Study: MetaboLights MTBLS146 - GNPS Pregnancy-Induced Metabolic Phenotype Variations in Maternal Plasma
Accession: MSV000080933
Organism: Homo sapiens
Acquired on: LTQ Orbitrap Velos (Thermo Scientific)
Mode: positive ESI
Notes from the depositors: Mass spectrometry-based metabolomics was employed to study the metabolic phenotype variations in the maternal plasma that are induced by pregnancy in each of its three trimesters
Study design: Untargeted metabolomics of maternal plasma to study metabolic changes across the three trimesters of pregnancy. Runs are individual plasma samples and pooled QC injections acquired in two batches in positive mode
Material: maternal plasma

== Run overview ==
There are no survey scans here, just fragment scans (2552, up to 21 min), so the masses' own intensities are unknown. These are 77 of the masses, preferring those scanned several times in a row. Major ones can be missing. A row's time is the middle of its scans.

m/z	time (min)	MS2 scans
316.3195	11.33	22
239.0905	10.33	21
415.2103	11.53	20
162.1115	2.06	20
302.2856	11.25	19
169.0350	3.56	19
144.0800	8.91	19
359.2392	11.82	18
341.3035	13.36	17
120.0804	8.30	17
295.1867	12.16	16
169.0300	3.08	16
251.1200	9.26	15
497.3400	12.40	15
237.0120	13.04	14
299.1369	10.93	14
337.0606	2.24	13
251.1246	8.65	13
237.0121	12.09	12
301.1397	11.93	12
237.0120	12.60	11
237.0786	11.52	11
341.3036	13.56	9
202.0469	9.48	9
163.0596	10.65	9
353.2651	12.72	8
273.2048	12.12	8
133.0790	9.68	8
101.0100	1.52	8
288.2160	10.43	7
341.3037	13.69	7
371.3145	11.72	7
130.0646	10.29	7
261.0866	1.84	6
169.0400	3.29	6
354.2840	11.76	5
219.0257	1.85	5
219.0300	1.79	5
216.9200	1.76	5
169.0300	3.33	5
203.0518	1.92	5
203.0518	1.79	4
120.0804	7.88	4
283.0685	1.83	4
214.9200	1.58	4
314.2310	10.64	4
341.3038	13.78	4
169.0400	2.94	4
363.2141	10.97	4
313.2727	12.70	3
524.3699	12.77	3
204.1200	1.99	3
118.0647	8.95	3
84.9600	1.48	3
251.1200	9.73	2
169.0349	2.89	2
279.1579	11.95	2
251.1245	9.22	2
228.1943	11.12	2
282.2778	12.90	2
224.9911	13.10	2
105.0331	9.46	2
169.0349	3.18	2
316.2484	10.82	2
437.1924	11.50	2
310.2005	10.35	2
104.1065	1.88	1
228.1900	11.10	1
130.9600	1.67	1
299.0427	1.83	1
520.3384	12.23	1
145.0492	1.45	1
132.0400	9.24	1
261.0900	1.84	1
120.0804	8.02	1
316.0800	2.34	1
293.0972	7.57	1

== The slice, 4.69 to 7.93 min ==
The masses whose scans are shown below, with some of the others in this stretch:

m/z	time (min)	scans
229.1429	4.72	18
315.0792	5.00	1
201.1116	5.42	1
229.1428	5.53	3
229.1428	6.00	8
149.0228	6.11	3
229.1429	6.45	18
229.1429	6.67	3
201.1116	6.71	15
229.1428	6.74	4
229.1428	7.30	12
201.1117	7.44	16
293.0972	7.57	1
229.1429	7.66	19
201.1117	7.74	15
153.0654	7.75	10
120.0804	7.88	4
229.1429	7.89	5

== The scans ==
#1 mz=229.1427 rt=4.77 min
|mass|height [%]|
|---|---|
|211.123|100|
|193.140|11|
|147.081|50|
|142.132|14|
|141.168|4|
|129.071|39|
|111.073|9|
Ion formula probably C12H21O4+. This scan alone may not settle the call. Much of the strong signal is not assigned to this ion.

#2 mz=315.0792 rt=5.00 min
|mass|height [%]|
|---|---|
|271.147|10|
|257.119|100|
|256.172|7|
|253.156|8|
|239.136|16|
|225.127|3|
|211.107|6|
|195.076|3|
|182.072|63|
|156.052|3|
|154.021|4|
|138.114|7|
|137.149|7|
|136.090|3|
Ion formula probably C10H16N2NaO8+. This scan alone may not settle the call. Much of the strong signal is not assigned to this ion.

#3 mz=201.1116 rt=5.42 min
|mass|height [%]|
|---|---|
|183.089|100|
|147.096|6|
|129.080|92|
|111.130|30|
Ion formula probably C10H17O4+. This scan alone may not settle the call. Much of the strong signal is not assigned to this ion.

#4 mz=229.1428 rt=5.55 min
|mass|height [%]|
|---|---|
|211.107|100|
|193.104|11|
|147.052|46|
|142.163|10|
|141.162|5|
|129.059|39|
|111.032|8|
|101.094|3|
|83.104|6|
Ion formula probably C12H21O4+. This scan alone may not settle the call. Much of the strong signal is not assigned to this ion.

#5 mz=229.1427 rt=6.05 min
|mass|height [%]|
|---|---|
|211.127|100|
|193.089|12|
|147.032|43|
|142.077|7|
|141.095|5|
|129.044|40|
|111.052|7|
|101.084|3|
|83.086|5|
Ion formula probably C12H21O4+. This scan alone may not settle the call. Much of the strong signal is not assigned to this ion.

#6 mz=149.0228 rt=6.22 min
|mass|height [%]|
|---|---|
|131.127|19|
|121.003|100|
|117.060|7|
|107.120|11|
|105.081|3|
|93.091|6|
Ion formula probably C8H5O3+. This scan alone may not settle the call. Much of the strong signal is not assigned to this ion.

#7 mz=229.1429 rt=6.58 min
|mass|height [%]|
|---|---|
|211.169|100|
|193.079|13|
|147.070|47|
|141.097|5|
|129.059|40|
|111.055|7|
Composition C12H21O4+; not identified further. This scan alone may not settle the call. Much of the strong signal is not assigned to this ion.

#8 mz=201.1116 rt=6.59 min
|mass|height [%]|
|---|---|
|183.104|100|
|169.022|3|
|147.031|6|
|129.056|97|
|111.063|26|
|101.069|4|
Ion formula probably C10H17O4+. This scan alone may not settle the call.

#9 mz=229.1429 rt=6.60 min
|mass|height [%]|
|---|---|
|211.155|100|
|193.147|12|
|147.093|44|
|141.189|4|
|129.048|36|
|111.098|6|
Ion formula probably C12H21O4+. This scan alone may not settle the call. Much of the strong signal is not assigned to this ion.

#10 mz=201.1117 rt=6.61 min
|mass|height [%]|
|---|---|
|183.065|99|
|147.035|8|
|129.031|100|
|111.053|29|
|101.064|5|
Ion formula probably C10H17O4+. This scan alone may not settle the call. Much of the strong signal is not assigned to this ion.

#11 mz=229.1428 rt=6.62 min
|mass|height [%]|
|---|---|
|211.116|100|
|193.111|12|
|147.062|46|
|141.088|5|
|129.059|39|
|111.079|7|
Ion formula probably C12H21O4+. This scan alone may not settle the call. Much of the strong signal is not assigned to this ion.

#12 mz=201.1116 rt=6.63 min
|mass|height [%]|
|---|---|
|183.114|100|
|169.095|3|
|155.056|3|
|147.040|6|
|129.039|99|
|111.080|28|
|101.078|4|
Ion formula probably C10H17O4+. This scan alone may not settle the call. Much of the strong signal is not assigned to this ion.

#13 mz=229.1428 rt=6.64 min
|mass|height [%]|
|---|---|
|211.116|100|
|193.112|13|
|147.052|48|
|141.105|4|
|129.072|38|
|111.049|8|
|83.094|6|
Ion formula probably C12H21O4+. This scan alone may not settle the call. Much of the strong signal is not assigned to this ion.

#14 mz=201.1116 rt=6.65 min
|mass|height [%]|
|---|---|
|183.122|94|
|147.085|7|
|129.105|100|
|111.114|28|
Ion formula probably C10H17O4+. This scan alone may not settle the call. Much of the strong signal is not assigned to this ion.

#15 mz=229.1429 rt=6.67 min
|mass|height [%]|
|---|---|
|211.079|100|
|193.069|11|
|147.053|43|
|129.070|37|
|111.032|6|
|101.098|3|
Composition C12H21O4+; not identified further. This scan alone may not settle the call. Much of the strong signal is not assigned to this ion.

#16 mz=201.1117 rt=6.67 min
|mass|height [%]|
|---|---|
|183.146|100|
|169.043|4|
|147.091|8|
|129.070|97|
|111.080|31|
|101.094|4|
Ion formula probably C10H17O4+. This scan alone may not settle the call.
Peak formulas, by exact mass:
  129.070: C10H9+
  111.080: C7H11O+ (C3H6O3 lost)

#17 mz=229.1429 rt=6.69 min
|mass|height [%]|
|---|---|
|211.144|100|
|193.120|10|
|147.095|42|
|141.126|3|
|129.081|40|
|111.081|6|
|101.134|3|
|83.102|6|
Ion formula probably C12H21O4+. This scan alone may not settle the call. Much of the strong signal is not assigned to this ion.

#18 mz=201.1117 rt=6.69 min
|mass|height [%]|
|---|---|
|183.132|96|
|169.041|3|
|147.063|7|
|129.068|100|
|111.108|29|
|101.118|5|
Ion formula probably C10H17O4+. This scan alone may not settle the call. Much of the strong signal is not assigned to this ion.

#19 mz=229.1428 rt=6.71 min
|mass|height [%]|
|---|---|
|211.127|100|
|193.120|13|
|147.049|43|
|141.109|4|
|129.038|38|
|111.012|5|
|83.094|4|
Ion formula probably C12H21O4+. This scan alone may not settle the call. Much of the strong signal is not assigned to this ion.

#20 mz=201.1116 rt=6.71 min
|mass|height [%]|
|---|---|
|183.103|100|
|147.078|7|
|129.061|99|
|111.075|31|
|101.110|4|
Ion formula probably C10H17O4+. This scan alone may not settle the call. Much of the strong signal is not assigned to this ion.

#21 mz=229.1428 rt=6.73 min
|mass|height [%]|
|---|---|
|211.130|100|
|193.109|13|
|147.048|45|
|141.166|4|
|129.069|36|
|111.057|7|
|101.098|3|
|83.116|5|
Ion formula probably C12H21O4+. This scan alone may not settle the call.

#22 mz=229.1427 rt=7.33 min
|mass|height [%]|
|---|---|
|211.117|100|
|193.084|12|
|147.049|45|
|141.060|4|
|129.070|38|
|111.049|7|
Ion formula probably C12H21O4+. This scan alone may not settle the call. Much of the strong signal is not assigned to this ion.

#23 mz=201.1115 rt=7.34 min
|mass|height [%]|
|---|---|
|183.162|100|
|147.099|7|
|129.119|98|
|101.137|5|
Ion formula probably C10H17O4+. This scan alone may not settle the call. Much of the strong signal is not assigned to this ion.

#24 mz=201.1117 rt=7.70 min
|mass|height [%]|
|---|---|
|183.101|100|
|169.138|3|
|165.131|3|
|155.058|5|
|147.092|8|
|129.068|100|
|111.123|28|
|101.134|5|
Ion formula probably C10H17O4+. This scan alone may not settle the call. Much of the strong signal is not assigned to this ion.

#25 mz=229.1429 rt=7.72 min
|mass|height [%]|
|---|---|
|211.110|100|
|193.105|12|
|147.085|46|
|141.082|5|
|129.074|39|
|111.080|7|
Composition C12H21O4+; not identified further. This scan alone may not settle the call. Much of the strong signal is not assigned to this ion.

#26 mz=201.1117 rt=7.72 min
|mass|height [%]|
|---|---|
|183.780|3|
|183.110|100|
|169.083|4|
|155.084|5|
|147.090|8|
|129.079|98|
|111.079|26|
Ion formula probably C10H17O4+. This scan alone may not settle the call. Much of the strong signal is not assigned to this ion.

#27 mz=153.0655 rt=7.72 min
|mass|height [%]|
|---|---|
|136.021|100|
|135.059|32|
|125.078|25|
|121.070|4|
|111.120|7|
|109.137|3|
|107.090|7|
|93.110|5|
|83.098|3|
Ion formula probably C7H9N2O2+. This scan alone may not settle the call. Much of the strong signal is not assigned to this ion.

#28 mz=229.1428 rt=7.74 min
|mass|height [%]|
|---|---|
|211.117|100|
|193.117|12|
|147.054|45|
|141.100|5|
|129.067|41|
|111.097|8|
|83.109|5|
Composition C12H21O4+; not identified further. This scan alone may not settle the call. Much of the strong signal is not assigned to this ion.

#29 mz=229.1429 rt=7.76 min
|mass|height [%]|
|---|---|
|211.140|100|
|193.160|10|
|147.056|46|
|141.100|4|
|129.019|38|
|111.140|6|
Ion formula probably C12H21O4+. This scan alone may not settle the call. Much of the strong signal is not assigned to this ion.

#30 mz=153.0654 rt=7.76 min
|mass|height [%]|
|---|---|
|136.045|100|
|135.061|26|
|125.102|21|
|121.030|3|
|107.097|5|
Ion formula probably C7H9N2O2+. This scan alone may not settle the call. Much of the strong signal is not assigned to this ion.

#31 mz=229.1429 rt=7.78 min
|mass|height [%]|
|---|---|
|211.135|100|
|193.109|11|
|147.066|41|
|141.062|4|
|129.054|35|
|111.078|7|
Ion formula probably C12H21O4+. This scan alone may not settle the call.
Peak formulas, by exact mass:
  211.135: C12H19O3+ (H2O lost)
  147.066: C6H11O4+ (C6H10 lost)
  129.054: C6H9O3+

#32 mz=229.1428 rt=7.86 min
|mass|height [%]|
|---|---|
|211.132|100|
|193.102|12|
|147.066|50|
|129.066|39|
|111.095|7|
Ion formula probably C12H21O4+. This scan alone may not settle the call.
Peak formulas, by exact mass:
  211.132: C12H19O3+ (H2O lost)
  147.066: C6H11O4+ (C6H10 lost)

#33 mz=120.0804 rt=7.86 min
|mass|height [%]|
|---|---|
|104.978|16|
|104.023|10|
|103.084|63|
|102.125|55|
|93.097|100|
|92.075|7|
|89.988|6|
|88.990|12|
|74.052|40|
Ion formula probably C8H10N+. This scan alone may not settle the call. Much of the strong signal is not assigned to this ion.

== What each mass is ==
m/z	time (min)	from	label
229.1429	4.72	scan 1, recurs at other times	tentatively C12H21O4+ (the spectrum may be mixed) (perhaps background, or a peak's tail)
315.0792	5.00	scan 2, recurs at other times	tentatively C10H16N2NaO8+ (the spectrum may be mixed) (perhaps background, or a peak's tail)
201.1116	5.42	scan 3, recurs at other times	tentatively C10H17O4+ (the spectrum may be mixed) (perhaps background, or a peak's tail)
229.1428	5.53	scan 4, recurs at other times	tentatively C12H21O4+ (the spectrum may be mixed) (perhaps background, or a peak's tail)
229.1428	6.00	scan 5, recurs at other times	tentatively C12H21O4+ (the spectrum may be mixed) (perhaps background, or a peak's tail)
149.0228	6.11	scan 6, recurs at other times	tentatively C8H5O3+ (the spectrum may be mixed) (perhaps background, or a peak's tail)
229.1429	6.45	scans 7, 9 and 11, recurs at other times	probably C12H21O4+ (the spectrum may be mixed) (perhaps background, or a peak's tail)
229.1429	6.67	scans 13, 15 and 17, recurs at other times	tentatively C12H21O4+ (the spectrum may be mixed) (perhaps background, or a peak's tail)
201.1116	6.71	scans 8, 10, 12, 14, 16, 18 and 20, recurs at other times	tentatively C10H17O4+ (perhaps background, or a peak's tail)
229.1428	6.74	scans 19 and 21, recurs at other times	tentatively C12H21O4+ (the spectrum may be mixed) (perhaps background, or a peak's tail)
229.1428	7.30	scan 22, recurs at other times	tentatively C12H21O4+ (the spectrum may be mixed) (perhaps background, or a peak's tail)
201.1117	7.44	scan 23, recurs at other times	tentatively C10H17O4+ (the spectrum may be mixed) (perhaps background, or a peak's tail)
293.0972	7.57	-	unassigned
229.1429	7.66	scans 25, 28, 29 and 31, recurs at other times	probably C12H21O4+ (the spectrum may be mixed) (perhaps background, or a peak's tail)
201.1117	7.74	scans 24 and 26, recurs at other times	tentatively C10H17O4+ (the spectrum may be mixed) (perhaps background, or a peak's tail)
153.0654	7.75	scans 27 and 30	tentatively C7H9N2O2+ (the spectrum may be mixed)
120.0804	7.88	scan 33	tentatively C8H10N+ (the spectrum may be mixed)
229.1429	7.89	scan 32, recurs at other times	tentatively C12H21O4+ (perhaps background, or a peak's tail)